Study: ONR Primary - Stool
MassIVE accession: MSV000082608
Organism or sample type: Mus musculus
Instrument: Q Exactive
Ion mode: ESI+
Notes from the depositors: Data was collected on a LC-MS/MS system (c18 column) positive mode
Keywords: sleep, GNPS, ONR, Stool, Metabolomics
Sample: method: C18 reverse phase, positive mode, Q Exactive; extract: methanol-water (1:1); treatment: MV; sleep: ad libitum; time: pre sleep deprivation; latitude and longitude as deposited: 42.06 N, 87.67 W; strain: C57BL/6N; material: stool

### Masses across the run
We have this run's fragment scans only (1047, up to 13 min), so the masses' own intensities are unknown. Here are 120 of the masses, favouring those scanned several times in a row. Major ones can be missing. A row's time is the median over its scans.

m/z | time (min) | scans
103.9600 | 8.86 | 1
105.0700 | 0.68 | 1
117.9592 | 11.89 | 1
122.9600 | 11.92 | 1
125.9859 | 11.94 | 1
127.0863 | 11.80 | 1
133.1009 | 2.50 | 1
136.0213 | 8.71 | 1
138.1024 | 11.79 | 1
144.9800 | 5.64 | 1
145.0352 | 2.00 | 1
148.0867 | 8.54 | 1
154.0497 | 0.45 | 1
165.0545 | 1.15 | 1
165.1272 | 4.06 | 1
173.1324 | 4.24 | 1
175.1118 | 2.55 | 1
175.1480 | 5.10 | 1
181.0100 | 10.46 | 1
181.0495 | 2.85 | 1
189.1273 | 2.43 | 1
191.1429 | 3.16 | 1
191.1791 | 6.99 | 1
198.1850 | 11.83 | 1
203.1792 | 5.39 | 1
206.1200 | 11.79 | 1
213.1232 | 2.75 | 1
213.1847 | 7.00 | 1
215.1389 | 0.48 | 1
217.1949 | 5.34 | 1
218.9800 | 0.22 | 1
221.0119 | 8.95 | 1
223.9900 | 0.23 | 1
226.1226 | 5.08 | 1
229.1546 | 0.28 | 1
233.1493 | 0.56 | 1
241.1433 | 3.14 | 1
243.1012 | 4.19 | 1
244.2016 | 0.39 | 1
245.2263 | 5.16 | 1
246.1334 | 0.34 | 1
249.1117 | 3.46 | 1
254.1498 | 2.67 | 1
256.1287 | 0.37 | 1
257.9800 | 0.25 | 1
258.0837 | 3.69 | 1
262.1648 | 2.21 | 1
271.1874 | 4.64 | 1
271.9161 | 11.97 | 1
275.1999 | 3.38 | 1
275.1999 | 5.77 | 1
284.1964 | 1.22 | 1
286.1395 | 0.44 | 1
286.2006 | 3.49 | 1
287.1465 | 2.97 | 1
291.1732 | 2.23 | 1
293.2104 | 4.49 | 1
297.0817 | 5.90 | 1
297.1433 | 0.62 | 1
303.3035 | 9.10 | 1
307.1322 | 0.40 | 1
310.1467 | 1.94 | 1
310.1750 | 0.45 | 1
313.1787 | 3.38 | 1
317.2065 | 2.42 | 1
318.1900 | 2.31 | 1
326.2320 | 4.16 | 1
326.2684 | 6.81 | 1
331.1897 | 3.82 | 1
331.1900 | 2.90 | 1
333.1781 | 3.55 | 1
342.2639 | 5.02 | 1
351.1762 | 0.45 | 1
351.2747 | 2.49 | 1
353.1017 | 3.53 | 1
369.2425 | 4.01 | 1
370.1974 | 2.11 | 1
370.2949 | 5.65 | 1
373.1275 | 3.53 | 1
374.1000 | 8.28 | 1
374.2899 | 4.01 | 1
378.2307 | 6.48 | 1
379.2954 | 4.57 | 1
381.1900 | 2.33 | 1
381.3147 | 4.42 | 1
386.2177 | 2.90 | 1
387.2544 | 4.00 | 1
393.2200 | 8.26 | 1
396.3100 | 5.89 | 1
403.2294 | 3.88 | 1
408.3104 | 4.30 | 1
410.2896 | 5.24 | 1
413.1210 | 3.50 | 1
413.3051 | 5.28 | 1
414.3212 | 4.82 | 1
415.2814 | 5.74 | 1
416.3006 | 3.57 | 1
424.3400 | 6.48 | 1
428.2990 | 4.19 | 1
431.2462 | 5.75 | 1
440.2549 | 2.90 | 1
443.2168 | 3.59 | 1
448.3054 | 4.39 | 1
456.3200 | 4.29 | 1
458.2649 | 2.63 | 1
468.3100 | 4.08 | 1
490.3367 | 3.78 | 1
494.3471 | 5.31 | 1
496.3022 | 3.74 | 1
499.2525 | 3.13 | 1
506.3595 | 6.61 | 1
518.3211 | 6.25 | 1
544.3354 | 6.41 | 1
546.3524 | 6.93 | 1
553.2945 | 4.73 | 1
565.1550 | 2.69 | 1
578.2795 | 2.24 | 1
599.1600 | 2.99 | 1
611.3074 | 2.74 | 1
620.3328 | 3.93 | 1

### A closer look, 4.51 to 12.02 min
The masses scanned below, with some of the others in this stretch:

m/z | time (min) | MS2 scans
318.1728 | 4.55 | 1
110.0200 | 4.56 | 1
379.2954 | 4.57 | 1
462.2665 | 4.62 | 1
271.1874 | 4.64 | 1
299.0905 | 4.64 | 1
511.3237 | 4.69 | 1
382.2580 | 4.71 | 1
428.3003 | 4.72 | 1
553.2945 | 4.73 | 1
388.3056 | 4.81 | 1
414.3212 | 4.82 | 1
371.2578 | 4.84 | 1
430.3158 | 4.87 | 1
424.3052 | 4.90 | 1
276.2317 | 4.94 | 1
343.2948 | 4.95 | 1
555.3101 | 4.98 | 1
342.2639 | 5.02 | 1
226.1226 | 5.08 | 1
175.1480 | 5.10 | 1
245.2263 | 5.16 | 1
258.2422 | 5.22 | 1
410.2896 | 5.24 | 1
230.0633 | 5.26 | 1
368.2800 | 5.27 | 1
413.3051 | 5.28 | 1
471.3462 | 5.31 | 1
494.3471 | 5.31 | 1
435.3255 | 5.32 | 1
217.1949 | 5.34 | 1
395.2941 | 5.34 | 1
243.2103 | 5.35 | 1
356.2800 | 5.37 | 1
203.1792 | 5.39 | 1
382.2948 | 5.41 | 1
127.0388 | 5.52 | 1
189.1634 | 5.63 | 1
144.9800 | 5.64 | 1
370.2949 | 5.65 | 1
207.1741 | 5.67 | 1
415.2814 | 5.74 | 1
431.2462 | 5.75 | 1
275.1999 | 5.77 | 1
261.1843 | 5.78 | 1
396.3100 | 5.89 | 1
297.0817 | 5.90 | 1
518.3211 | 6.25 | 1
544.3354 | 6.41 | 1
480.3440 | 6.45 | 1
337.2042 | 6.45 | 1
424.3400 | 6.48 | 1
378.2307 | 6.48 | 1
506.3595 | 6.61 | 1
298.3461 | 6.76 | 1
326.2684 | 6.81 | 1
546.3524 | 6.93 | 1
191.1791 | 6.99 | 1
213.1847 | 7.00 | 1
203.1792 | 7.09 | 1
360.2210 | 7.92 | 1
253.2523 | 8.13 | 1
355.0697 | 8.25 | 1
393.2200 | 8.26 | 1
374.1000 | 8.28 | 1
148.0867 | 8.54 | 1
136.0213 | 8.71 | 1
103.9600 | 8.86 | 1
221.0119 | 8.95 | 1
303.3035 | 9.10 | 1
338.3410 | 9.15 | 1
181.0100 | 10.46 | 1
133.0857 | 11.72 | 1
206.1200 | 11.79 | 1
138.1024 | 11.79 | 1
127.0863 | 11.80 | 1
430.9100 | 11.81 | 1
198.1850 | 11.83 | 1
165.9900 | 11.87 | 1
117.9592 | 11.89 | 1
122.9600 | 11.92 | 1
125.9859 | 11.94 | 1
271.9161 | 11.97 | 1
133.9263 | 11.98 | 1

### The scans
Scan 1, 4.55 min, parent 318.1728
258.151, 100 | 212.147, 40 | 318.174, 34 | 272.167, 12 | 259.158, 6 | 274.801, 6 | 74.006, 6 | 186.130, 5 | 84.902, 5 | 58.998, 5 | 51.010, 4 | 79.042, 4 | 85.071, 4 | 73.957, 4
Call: Likely formula C15H27NO4S ([M+H]+, ion C15H28NO4S+). Estimated probability 0.80.
Assigned peaks:
  m/z 318.174 C15H28NO4S+ (precursor)
  m/z 272.167 C14H26NO2S+ loss of CH2O2
  m/z 258.151 C13H24NO2S+ loss of C2H4O2
  m/z 212.147 C12H22NS+
  m/z 74.006 C2H4NS+

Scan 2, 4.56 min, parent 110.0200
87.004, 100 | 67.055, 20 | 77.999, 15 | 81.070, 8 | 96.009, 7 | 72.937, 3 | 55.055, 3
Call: No formula scored well. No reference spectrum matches.

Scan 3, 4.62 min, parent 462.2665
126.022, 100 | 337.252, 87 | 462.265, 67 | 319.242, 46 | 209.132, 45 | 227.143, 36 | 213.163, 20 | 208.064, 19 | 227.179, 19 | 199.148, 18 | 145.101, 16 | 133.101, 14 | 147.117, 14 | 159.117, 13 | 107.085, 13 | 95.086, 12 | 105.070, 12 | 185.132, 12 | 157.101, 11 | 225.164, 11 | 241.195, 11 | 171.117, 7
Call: Ion formula probably C26H40NO4S+. Estimated probability 0.64.
Assigned peaks:
  m/z 462.265 C26H40NO4S+ (precursor)
  m/z 337.252 C24H33O+
  m/z 319.242 C24H31+
  m/z 241.195 C18H25+
  m/z 227.179 C17H23+
  m/z 227.143 C16H19O+
  m/z 225.164 C17H21+
  m/z 213.163 C16H21+
  m/z 209.132 C16H17+
  m/z 208.064 C7H14NO4S+
  m/z 199.148 C15H19+
  m/z 185.132 C14H17+
  m/z 171.117 C13H15+
  m/z 159.117 C12H15+
  m/z 157.101 C12H13+
  m/z 147.117 C11H15+
  m/z 145.101 C11H13+
  m/z 133.101 C10H13+
  m/z 126.022 C2H8NO3S+
  m/z 107.085 C8H11+
  m/z 105.070 C8H9+
  m/z 95.086 C7H11+

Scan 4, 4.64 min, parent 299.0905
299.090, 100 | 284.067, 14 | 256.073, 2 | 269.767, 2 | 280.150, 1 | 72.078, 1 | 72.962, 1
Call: Likely formula C17H14O5 ([M+H]+, ion C17H15O5+).

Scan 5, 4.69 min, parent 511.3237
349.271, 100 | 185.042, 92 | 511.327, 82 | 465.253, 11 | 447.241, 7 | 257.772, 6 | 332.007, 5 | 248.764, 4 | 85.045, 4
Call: Composition C26H48NaO8+; not identified further. Estimated probability 0.91.
Assigned peaks:
  m/z 511.327 C26H48NaO8+ (precursor)
  m/z 349.271 C20H38NaO3+
  m/z 185.042 C6H10NaO5+

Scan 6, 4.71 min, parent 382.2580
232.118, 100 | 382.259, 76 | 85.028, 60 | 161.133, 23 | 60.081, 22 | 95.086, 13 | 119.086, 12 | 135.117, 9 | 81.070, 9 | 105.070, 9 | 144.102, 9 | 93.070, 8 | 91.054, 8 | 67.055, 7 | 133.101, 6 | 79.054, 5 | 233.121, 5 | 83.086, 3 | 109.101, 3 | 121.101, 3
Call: CAR 14:3;O, C21H35NO5, [M+H]+; acylcarnitine by its class-specific fragments. Only the carbons, unsaturation and extra oxygens of the chain are known.
Assigned peaks:
  m/z 382.259 C21H36NO5+ (precursor)
  m/z 232.118 C10H18NO5+
  m/z 161.133 C12H17+
  m/z 144.102 C7H14NO2+
  m/z 135.117 C10H15+
  m/z 133.101 C10H13+
  m/z 119.086 C9H11+
  m/z 105.070 C8H9+
  m/z 95.086 C7H11+
  m/z 93.070 C7H9+
  m/z 91.054 C7H7+
  m/z 85.028 C4H5O2+
  m/z 81.070 C6H9+
  m/z 79.054 C6H7+
  m/z 67.055 C5H7+
  m/z 60.081 C3H10N+

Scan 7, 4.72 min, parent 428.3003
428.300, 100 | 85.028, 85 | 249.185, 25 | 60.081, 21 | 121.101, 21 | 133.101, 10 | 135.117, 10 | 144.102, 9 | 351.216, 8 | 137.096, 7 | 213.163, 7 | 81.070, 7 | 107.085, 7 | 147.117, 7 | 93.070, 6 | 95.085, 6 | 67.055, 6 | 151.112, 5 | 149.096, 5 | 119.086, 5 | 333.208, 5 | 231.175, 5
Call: Fragments are those of a acylcarnitine. Mass fits CAR 16:2;O2, C23H41NO6, as [M+H]+.
Assigned peaks:
  m/z 428.300 C23H42NO6+ (precursor)
  m/z 351.216 C20H31O5+
  m/z 249.185 C16H25O2+
  m/z 231.175 C16H23O+
  m/z 213.163 C16H21+
  m/z 151.112 C10H15O+
  m/z 149.096 C10H13O+
  m/z 147.117 C11H15+
  m/z 144.102 C7H14NO2+
  m/z 137.096 C9H13O+
  m/z 135.117 C10H15+
  m/z 133.101 C10H13+
  m/z 121.101 C9H13+
  m/z 119.086 C9H11+
  m/z 107.085 C8H11+
  m/z 95.085 C7H11+
  m/z 93.070 C7H9+
  m/z 85.028 C4H5O2+
  m/z 81.070 C6H9+
  m/z 67.055 C5H7+
  m/z 60.081 C3H10N+

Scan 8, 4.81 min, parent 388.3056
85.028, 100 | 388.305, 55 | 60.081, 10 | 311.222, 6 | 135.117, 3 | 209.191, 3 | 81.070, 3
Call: [M+H]+ of CAR 14:0;O, C21H41NO5 (rule-based lipid annotation).
Assigned peaks:
  m/z 388.305 C21H42NO5+ (precursor)
  m/z 311.222 C18H31O4+
  m/z 85.028 C4H5O2+
  m/z 60.081 C3H10N+

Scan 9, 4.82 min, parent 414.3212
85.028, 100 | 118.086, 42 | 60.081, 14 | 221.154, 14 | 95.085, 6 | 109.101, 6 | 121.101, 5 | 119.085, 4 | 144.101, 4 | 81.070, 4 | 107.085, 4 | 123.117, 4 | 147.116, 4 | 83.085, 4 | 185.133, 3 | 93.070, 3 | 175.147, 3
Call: CAR 16:1;O, C23H43NO5, [M+H]+; acylcarnitine by its class-specific fragments.
Assigned peaks:
  m/z 221.154 C14H21O2+
  m/z 144.101 C7H14NO2+
  m/z 123.117 C9H15+
  m/z 121.101 C9H13+
  m/z 119.085 C9H11+
  m/z 118.086 C5H12NO2+
  m/z 109.101 C8H13+
  m/z 107.085 C8H11+
  m/z 95.085 C7H11+
  m/z 85.028 C4H5O2+
  m/z 81.070 C6H9+
  m/z 60.081 C3H10N+

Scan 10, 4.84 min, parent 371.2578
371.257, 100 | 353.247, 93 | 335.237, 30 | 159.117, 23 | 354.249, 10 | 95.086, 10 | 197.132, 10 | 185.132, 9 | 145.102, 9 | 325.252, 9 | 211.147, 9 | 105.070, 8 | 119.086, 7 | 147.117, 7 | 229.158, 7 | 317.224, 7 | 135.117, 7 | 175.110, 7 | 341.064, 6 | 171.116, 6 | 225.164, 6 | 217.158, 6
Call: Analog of 9-acetyl-17-hydroxy-10,14-dimethyl-20-oxahexacyclo[11.9.0.0<2,10>.0<4,9>.0<14, 19>.0<19,21>]docosane (CC(=O)C12CCCCC1CC1C3CC4OC45CC(O)CCC5(C)C3CCC12C); mass difference -16.0313, -CH4. That gives C24H34O3 ([M+H]+). The formula is firmer than the structure.
Assigned peaks:
  m/z 371.257 C24H35O3+ (precursor)
  m/z 353.247 C24H33O2+ loss of H2O
  m/z 335.237 C24H31O+ loss of 2 H2O
  m/z 325.252 C23H33O+ loss of CH2O2
  m/z 225.164 C17H21+
  m/z 217.158 C15H21O+
  m/z 211.147 C16H19+
  m/z 197.132 C15H17+
  m/z 185.132 C14H17+
  m/z 171.116 C13H15+
  m/z 159.117 C12H15+
  m/z 147.117 C11H15+
  m/z 145.102 C11H13+
  m/z 135.117 C10H15+
  m/z 119.086 C9H11+
  m/z 105.070 C8H9+
  m/z 95.086 C7H11+

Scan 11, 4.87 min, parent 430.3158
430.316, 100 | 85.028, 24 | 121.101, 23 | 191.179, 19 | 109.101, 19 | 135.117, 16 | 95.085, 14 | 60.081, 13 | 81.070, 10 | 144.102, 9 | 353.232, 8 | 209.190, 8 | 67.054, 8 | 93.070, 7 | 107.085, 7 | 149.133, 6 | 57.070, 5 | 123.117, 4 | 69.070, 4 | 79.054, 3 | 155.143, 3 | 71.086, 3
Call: Lipid: CAR 16:1;O2 (C23H43NO6, [M+H]+).
Assigned peaks:
  m/z 430.316 C23H44NO6+ (precursor)
  m/z 353.232 C20H33O5+
  m/z 209.190 C14H25O+
  m/z 191.179 C14H23+
  m/z 155.143 C10H19O+
  m/z 149.133 C11H17+
  m/z 144.102 C7H14NO2+
  m/z 135.117 C10H15+
  m/z 123.117 C9H15+
  m/z 121.101 C9H13+
  m/z 109.101 C8H13+
  m/z 107.085 C8H11+
  m/z 95.085 C7H11+
  m/z 93.070 C7H9+
  m/z 85.028 C4H5O2+
  m/z 81.070 C6H9+
  m/z 79.054 C6H7+
  m/z 71.086 C5H11+
  m/z 69.070 C5H9+
  m/z 67.054 C5H7+
  m/z 60.081 C3H10N+
  m/z 57.070 C4H9+

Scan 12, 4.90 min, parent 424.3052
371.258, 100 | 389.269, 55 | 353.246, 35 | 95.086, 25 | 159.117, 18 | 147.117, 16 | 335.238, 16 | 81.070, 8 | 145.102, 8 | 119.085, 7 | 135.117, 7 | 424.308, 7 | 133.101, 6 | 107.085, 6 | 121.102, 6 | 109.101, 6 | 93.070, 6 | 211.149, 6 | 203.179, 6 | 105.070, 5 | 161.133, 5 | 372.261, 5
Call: [M+NH4]+ of C24H38O5; probably CC(CCC(=O)O)C1CCC2C3C(=O)C(O)C4CC(O)CCC4(C)C3CCC12C or a near isomer. Estimated probability 0.73.
Possible structures for C24H38O5 [M+NH4]+ (probability):
  CC(CCC(=O)O)C1CCC2C3C(=O)C(O)C4CC(O)CCC4(C)C3CCC12C (0.14)
  none of these (0.86)
Assigned peaks:
  m/z 424.308 C24H42NO5+ (precursor)
  m/z 389.269 C24H37O4+ loss of H2O + NH3
  m/z 371.258 C24H35O3+ loss of 2 H2O + NH3
  m/z 353.246 C24H33O2+
  m/z 335.238 C24H31O+
  m/z 211.149 C16H19+
  m/z 203.179 C15H23+
  m/z 161.133 C12H17+
  m/z 159.117 C12H15+
  m/z 147.117 C11H15+
  m/z 145.102 C11H13+
  m/z 135.117 C10H15+
  m/z 133.101 C10H13+
  m/z 121.102 C9H13+
  m/z 119.085 C9H11+
  m/z 109.101 C8H13+
  m/z 107.085 C8H11+
  m/z 105.070 C8H9+
  m/z 95.086 C7H11+
  m/z 93.070 C7H9+
  m/z 81.070 C6H9+

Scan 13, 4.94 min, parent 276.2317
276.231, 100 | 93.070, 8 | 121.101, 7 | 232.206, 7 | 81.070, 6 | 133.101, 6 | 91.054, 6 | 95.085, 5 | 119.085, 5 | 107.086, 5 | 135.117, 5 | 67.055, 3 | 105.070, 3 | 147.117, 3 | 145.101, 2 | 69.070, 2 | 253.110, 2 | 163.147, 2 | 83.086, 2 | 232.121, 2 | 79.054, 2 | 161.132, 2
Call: Candidate ion formulas, none certain: C18H30NO+, score 0.85. If C18H30NO+: fragments: 232.206 C16H26N+, 163.147 C12H19+, 161.132 C12H17+, 147.117 C11H15+, 145.101 C11H13+, 135.117 C10H15+, 133.101 C10H13+, 121.101 C9H13+, 119.085 C9H11+, 107.086 C8H11+, 105.070 C8H9+, 95.085 C7H11+, 93.070 C7H9+, 91.054 C7H7+, 83.086 C6H11+, 81.070 C6H9+, 79.054 C6H7+, 69.070 C5H9+, 67.055 C5H7+. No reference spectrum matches.

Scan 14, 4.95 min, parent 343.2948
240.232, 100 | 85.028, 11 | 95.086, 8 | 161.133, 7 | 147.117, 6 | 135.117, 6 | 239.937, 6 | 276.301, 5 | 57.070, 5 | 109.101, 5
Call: Composition C19H39N2O3+; not identified further. Estimated probability 1.00. Class: Carboxylic acids and derivatives.
Assigned peaks:
  m/z 240.232 C15H30NO+
  m/z 161.133 C12H17+
  m/z 147.117 C11H15+
  m/z 135.117 C10H15+
  m/z 109.101 C8H13+
  m/z 95.086 C7H11+
  m/z 85.028 C4H5O2+
  m/z 57.070 C4H9+

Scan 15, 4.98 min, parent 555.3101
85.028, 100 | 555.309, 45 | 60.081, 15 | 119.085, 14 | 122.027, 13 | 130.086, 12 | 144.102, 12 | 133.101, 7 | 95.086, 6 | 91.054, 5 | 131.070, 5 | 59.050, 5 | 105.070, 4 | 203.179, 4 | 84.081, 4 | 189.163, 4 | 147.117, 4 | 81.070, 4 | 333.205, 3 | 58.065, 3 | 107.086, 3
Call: Low-mass fragments fit 144.102 C7H14NO2+, 133.101 C10H13+, 130.086 C6H12NO2+, 119.085 C9H11+, 95.086 C7H11+, 91.054 C7H7+, 85.028 C4H5O2+, 60.081 C3H10N+. Candidate ion formulas, none certain: C28H47N2O7S+, score 0.17. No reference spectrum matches.

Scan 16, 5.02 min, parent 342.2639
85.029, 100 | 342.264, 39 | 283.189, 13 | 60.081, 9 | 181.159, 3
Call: CAR 12:1, C19H35NO4, [M+H]+; acylcarnitine by its class-specific fragments.
Assigned peaks:
  m/z 342.264 C19H36NO4+ (precursor)
  m/z 85.029 C4H5O2+
  m/z 60.081 C3H10N+

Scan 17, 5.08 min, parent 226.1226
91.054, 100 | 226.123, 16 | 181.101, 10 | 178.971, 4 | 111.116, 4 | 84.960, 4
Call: Composition C15H16NO+; not identified further. Estimated probability 1.00.
Assigned peaks:
  m/z 226.123 C15H16NO+ (precursor)
  m/z 181.101 C14H13+ loss of CH3NO
  m/z 91.054 C7H7+

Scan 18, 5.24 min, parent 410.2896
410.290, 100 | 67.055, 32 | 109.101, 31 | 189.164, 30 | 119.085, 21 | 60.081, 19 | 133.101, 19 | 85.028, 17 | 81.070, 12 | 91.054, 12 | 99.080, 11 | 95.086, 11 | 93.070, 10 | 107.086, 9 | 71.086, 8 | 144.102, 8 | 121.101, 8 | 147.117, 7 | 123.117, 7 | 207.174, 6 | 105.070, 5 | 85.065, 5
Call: Level 3: CAR 16:3;O | C23H39NO5 | [M+H]+.
Assigned peaks:
  m/z 410.290 C23H40NO5+ (precursor)
  m/z 207.174 C14H23O+
  m/z 189.164 C14H21+
  m/z 147.117 C11H15+
  m/z 144.102 C7H14NO2+
  m/z 133.101 C10H13+
  m/z 123.117 C9H15+
  m/z 121.101 C9H13+
  m/z 119.085 C9H11+
  m/z 109.101 C8H13+
  m/z 107.086 C8H11+
  m/z 105.070 C8H9+
  m/z 99.080 C6H11O+
  m/z 95.086 C7H11+
  m/z 93.070 C7H9+
  m/z 91.054 C7H7+
  m/z 85.065 C5H9O+
  m/z 85.028 C4H5O2+
  m/z 81.070 C6H9+
  m/z 71.086 C5H11+
  m/z 67.055 C5H7+
  m/z 60.081 C3H10N+

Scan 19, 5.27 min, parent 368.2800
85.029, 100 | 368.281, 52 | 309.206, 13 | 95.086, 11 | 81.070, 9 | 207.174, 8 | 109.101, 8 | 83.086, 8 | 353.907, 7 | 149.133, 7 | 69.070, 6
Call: Composition C21H38NO4+; not identified further. Estimated probability 1.00.
Assigned peaks:
  m/z 368.281 C21H38NO4+ (precursor)
  m/z 309.206 C18H29O4+ loss of C3H9N
  m/z 207.174 C14H23O+
  m/z 149.133 C11H17+
  m/z 109.101 C8H13+
  m/z 95.086 C7H11+
  m/z 85.029 C4H5O2+
  m/z 83.086 C6H11+
  m/z 81.070 C6H9+
  m/z 69.070 C5H9+

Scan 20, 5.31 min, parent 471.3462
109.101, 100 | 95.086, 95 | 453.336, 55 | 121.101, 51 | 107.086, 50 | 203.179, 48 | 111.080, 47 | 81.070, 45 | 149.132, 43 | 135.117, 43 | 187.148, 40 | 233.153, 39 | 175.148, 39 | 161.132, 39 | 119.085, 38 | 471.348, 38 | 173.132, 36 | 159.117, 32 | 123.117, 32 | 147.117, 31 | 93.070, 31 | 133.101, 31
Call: Composition C30H47O4+; not identified further. Estimated probability 1.00.
Assigned peaks:
  m/z 471.348 C30H47O4+ (precursor)
  m/z 453.336 C30H45O3+ loss of H2O
  m/z 233.153 C15H21O2+
  m/z 203.179 C15H23+
  m/z 187.148 C14H19+
  m/z 175.148 C13H19+
  m/z 173.132 C13H17+
  m/z 161.132 C12H17+
  m/z 159.117 C12H15+
  m/z 149.132 C11H17+
  m/z 147.117 C11H15+
  m/z 135.117 C10H15+
  m/z 133.101 C10H13+
  m/z 123.117 C9H15+
  m/z 121.101 C9H13+
  m/z 119.085 C9H11+
  m/z 111.080 C7H11O+
  m/z 109.101 C8H13+
  m/z 107.086 C8H11+
  m/z 95.086 C7H11+
  m/z 93.070 C7H9+
  m/z 81.070 C6H9+

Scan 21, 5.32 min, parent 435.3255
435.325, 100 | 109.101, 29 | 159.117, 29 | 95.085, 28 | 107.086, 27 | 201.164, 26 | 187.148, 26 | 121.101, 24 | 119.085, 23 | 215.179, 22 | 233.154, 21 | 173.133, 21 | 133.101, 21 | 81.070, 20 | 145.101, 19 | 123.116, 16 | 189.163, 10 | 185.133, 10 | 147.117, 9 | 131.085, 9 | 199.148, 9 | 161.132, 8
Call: Composition C30H43O2+; not identified further. Estimated probability 1.00.
Assigned peaks:
  m/z 435.325 C30H43O2+ (precursor)
  m/z 233.154 C15H21O2+
  m/z 215.179 C16H23+
  m/z 201.164 C15H21+
  m/z 199.148 C15H19+
  m/z 189.163 C14H21+
  m/z 187.148 C14H19+
  m/z 185.133 C14H17+
  m/z 173.133 C13H17+
  m/z 161.132 C12H17+
  m/z 159.117 C12H15+
  m/z 147.117 C11H15+
  m/z 145.101 C11H13+
  m/z 133.101 C10H13+
  m/z 131.085 C10H11+
  m/z 123.116 C9H15+
  m/z 121.101 C9H13+
  m/z 119.085 C9H11+
  m/z 109.101 C8H13+
  m/z 107.086 C8H11+
  m/z 95.085 C7H11+
  m/z 81.070 C6H9+

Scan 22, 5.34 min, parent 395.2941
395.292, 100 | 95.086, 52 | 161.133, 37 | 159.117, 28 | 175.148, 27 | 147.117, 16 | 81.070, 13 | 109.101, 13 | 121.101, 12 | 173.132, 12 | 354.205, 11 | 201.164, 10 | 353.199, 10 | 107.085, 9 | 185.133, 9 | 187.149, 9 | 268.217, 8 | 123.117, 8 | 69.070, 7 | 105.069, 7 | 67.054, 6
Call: Composition C27H39O2+; not identified further. Estimated probability 0.90.
Possible structures for C27H42O4 [M+H-2H2O]+ (probability):
  Eichlerialactone, C=C(C)C1CCC2(C)C(CCC3C(C4(C)CCC(=O)O4)CCC32C)C1(C)CCC(=O)O (0.09)
  CC(C=CC(=O)O)C1CCC2(C)C3=C(CCC12C)C1(C)C(O)CC(O)C(C)(C)C1CC3 (in silico) (0.03)
  none of these (0.88)
Assigned peaks:
  m/z 395.292 C27H39O2+ (precursor)
  m/z 201.164 C15H21+
  m/z 185.133 C14H17+
  m/z 175.148 C13H19+
  m/z 173.132 C13H17+
  m/z 161.133 C12H17+
  m/z 159.117 C12H15+
  m/z 147.117 C11H15+
  m/z 123.117 C9H15+
  m/z 121.101 C9H13+
  m/z 109.101 C8H13+
  m/z 107.085 C8H11+
  m/z 105.069 C8H9+
  m/z 95.086 C7H11+
  m/z 81.070 C6H9+
  m/z 69.070 C5H9+
  m/z 67.054 C5H7+

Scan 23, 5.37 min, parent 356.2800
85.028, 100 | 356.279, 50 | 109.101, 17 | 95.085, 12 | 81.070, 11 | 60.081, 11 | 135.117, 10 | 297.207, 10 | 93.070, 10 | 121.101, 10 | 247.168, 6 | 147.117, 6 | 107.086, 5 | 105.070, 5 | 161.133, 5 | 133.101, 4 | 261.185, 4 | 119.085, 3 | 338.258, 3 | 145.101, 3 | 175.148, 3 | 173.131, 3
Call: [M+H]+ of CAR 13:1, C20H37NO4 (rule-based lipid annotation).
Assigned peaks:
  m/z 356.279 C20H38NO4+ (precursor)
  m/z 297.207 C17H29O4+ loss of C3H9N
  m/z 161.133 C12H17+
  m/z 147.117 C11H15+
  m/z 135.117 C10H15+
  m/z 133.101 C10H13+
  m/z 121.101 C9H13+
  m/z 109.101 C8H13+
  m/z 107.086 C8H11+
  m/z 105.070 C8H9+
  m/z 95.085 C7H11+
  m/z 93.070 C7H9+
  m/z 85.028 C4H5O2+
  m/z 81.070 C6H9+
  m/z 60.081 C3H10N+

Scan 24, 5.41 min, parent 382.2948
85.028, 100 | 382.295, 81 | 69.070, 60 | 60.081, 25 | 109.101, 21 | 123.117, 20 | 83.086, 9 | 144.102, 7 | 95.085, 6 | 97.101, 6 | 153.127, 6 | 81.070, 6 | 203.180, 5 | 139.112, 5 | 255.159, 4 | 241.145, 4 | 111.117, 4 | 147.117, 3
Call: Lipid: CAR 15:2 (C22H39NO4, [M+H]+). The chain is known only by its carbons and double bonds.
Assigned peaks:
  m/z 382.295 C22H40NO4+ (precursor)
  m/z 255.159 C14H23O4+
  m/z 203.180 C15H23+
  m/z 153.127 C10H17O+
  m/z 144.102 C7H14NO2+
  m/z 139.112 C9H15O+
  m/z 123.117 C9H15+
  m/z 109.101 C8H13+
  m/z 97.101 C7H13+
  m/z 95.085 C7H11+
  m/z 85.028 C4H5O2+
  m/z 83.086 C6H11+
  m/z 81.070 C6H9+
  m/z 69.070 C5H9+
  m/z 60.081 C3H10N+

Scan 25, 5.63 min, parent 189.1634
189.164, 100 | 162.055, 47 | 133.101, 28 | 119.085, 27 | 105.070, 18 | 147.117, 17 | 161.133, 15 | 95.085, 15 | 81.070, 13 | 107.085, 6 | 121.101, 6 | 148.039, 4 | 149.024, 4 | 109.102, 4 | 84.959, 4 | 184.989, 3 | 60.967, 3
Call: Composition C14H21+; not identified further. Estimated probability 1.00.
Possible structures for C14H22O [M+H-H2O]+ (probability):
  C=C(C)C1CCC2(C)CCC(O)C=C2C1 (0.09)
  CC1(O)CCC2C=CCC3C(C21)C3(C)C (in silico) (0.03)
  CC1=CC2(C=CC(C)O2)C(C(C)C)CC1 (0.03)
  none of these (0.85)
Assigned peaks:
  m/z 189.164 C14H21+ (precursor)
  m/z 161.133 C12H17+ loss of C2H4
  m/z 147.117 C11H15+ loss of C3H6
  m/z 133.101 C10H13+ loss of C4H8
  m/z 121.101 C9H13+ loss of C5H8
  m/z 119.085 C9H11+ loss of C5H10
  m/z 109.102 C8H13+ loss of C6H8
  m/z 107.085 C8H11+ loss of C6H10
  m/z 105.070 C8H9+ loss of C6H12
  m/z 95.085 C7H11+ loss of C7H10
  m/z 81.070 C6H9+

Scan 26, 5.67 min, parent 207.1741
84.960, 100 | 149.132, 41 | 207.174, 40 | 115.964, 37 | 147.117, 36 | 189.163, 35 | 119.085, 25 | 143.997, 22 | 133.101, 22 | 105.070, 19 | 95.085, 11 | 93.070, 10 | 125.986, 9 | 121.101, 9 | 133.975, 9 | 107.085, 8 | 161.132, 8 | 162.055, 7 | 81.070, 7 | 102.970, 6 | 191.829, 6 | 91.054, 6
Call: Composition C14H23O+; not identified further. Estimated probability 0.92.
Assigned peaks:
  m/z 207.174 C14H23O+ (precursor)
  m/z 189.163 C14H21+ loss of H2O
  m/z 161.132 C12H17+ loss of C2H6O
  m/z 149.132 C11H17+ loss of C3H6O
  m/z 147.117 C11H15+ loss of C3H8O
  m/z 133.101 C10H13+ loss of C4H10O
  m/z 121.101 C9H13+ loss of C5H10O
  m/z 119.085 C9H11+ loss of C5H12O
  m/z 107.085 C8H11+
  m/z 105.070 C8H9+
  m/z 95.085 C7H11+
  m/z 93.070 C7H9+
  m/z 91.054 C7H7+
  m/z 81.070 C6H9+

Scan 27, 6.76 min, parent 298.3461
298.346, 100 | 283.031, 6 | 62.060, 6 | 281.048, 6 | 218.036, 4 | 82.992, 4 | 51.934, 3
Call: Composition C20H44N+; not identified further. This scan alone may not settle the call.

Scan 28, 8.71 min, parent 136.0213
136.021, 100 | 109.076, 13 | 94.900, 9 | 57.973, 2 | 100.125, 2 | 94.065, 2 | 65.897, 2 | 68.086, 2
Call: No formula scored well. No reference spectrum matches.

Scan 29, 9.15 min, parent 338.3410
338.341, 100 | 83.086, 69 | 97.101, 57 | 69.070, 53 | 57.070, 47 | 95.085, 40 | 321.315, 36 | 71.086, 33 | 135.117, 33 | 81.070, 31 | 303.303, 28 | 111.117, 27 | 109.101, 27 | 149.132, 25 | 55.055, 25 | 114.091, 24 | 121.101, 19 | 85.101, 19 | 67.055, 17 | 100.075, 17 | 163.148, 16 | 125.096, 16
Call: Likely formula C22H43NO ([M+H]+, ion C22H44NO+). Estimated probability 0.95.
Assigned peaks:
  m/z 338.341 C22H44NO+ (precursor)
  m/z 321.315 C22H41O+ loss of NH3
  m/z 303.303 C22H39+ loss of H2O + NH3
  m/z 163.148 C12H19+
  m/z 149.132 C11H17+
  m/z 135.117 C10H15+
  m/z 125.096 C8H13O+
  m/z 121.101 C9H13+
  m/z 114.091 C6H12NO+
  m/z 111.117 C8H15+
  m/z 109.101 C8H13+
  m/z 100.075 C5H10NO+
  m/z 97.101 C7H13+
  m/z 95.085 C7H11+
  m/z 85.101 C6H13+
  m/z 83.086 C6H11+
  m/z 81.070 C6H9+
  m/z 71.086 C5H11+
  m/z 69.070 C5H9+
  m/z 67.055 C5H7+
  m/z 57.070 C4H9+
  m/z 55.055 C4H7+

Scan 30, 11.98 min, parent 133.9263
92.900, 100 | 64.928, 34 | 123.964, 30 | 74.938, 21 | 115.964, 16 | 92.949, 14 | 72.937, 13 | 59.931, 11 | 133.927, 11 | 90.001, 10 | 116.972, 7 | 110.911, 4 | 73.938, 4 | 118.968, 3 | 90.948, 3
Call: Reads as inorganic or metal-containing ion. Estimated probability 0.80.

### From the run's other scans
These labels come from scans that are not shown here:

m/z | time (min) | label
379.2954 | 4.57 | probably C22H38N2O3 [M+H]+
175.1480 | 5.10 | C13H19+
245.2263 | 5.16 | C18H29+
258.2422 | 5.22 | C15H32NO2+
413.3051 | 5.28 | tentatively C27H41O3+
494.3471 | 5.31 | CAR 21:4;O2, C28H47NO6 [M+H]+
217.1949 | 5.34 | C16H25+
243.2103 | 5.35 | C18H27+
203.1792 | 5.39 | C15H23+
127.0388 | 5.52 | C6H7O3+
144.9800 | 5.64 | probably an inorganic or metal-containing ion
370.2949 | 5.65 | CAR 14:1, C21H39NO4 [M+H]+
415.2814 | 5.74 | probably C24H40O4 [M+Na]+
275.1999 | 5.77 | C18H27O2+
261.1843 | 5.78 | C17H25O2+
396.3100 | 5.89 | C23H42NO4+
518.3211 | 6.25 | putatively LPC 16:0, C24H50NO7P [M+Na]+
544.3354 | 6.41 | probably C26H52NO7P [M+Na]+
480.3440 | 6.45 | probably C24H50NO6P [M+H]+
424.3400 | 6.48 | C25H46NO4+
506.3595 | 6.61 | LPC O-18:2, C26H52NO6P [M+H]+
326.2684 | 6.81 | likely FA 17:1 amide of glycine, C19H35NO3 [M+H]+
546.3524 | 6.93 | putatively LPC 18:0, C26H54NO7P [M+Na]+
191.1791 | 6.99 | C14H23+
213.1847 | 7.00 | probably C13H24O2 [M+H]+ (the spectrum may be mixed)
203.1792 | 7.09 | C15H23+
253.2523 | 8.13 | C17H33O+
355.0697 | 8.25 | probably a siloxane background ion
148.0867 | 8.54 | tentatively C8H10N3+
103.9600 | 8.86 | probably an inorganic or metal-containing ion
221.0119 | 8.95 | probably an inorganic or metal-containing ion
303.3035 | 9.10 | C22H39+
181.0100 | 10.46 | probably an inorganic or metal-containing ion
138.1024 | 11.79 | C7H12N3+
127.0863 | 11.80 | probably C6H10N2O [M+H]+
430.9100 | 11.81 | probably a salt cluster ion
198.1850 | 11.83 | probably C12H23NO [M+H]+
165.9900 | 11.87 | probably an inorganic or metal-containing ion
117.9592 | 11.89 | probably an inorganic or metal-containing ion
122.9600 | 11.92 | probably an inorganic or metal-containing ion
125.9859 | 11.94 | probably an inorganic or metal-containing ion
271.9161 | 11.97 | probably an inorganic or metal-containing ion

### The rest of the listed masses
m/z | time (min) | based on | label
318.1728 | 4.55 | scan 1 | probably C15H27NO4S [M+H]+
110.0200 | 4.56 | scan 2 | unassigned
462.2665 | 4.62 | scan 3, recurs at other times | tentatively C26H40NO4S+ (perhaps background, or a peak's tail)
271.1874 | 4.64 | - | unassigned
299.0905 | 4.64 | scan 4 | probably C17H14O5 [M+H]+
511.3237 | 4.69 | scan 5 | C26H48NaO8+
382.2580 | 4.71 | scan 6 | CAR 14:3;O, C21H35NO5 [M+H]+
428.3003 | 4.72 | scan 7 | CAR 16:2;O2, C23H41NO6 [M+H]+
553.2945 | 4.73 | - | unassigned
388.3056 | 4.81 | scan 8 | CAR 14:0;O, C21H41NO5 [M+H]+
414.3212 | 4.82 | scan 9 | CAR 16:1;O, C23H43NO5 [M+H]+
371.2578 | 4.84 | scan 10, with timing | probably [M+H-2H2O]+ of the molecule that gives 424.3052 (C24H38O5)
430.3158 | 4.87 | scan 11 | CAR 16:1;O2, C23H43NO6 [M+H]+
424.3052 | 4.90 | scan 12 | likely CC(CCC(=O)O)C1CCC2C3C(=O)C(O)C4CC(O)CCC4(C)C3CCC12C or an isomer, C24H38O5 [M+NH4]+
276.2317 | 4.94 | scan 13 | unassigned
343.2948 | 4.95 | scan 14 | C19H39N2O3+
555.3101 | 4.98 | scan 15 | unassigned
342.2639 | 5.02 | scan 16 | CAR 12:1, C19H35NO4 [M+H]+
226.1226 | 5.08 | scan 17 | C15H16NO+
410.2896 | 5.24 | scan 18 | CAR 16:3;O, C23H39NO5 [M+H]+
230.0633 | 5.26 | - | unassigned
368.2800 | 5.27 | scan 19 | C21H38NO4+
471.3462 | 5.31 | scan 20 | C30H47O4+
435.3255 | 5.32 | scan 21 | C30H43O2+
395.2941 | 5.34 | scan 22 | C27H39O2+
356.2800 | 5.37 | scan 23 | CAR 13:1, C20H37NO4 [M+H]+
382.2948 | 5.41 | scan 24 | CAR 15:2, C22H39NO4 [M+H]+
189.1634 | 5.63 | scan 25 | C14H21+
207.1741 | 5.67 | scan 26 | C14H23O+
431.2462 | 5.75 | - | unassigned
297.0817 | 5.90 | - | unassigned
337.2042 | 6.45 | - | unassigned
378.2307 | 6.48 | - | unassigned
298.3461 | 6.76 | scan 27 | probably C20H44N+
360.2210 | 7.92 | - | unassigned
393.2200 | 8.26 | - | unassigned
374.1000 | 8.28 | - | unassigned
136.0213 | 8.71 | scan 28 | unassigned
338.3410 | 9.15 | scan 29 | probably C22H43NO [M+H]+
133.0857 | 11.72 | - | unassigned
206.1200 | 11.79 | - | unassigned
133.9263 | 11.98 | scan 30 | probably an inorganic or metal-containing ion

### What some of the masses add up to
- At 4.90 min, 2 masses probably come from one molecule, likely CC(CCC(=O)O)C1CCC2C3C(=O)C(O)C4CC(O)CCC4(C)C3CCC12C or an isomer (C24H38O5): 424.3052 [M+NH4]+ and 371.2578 [M+H-2H2O]+.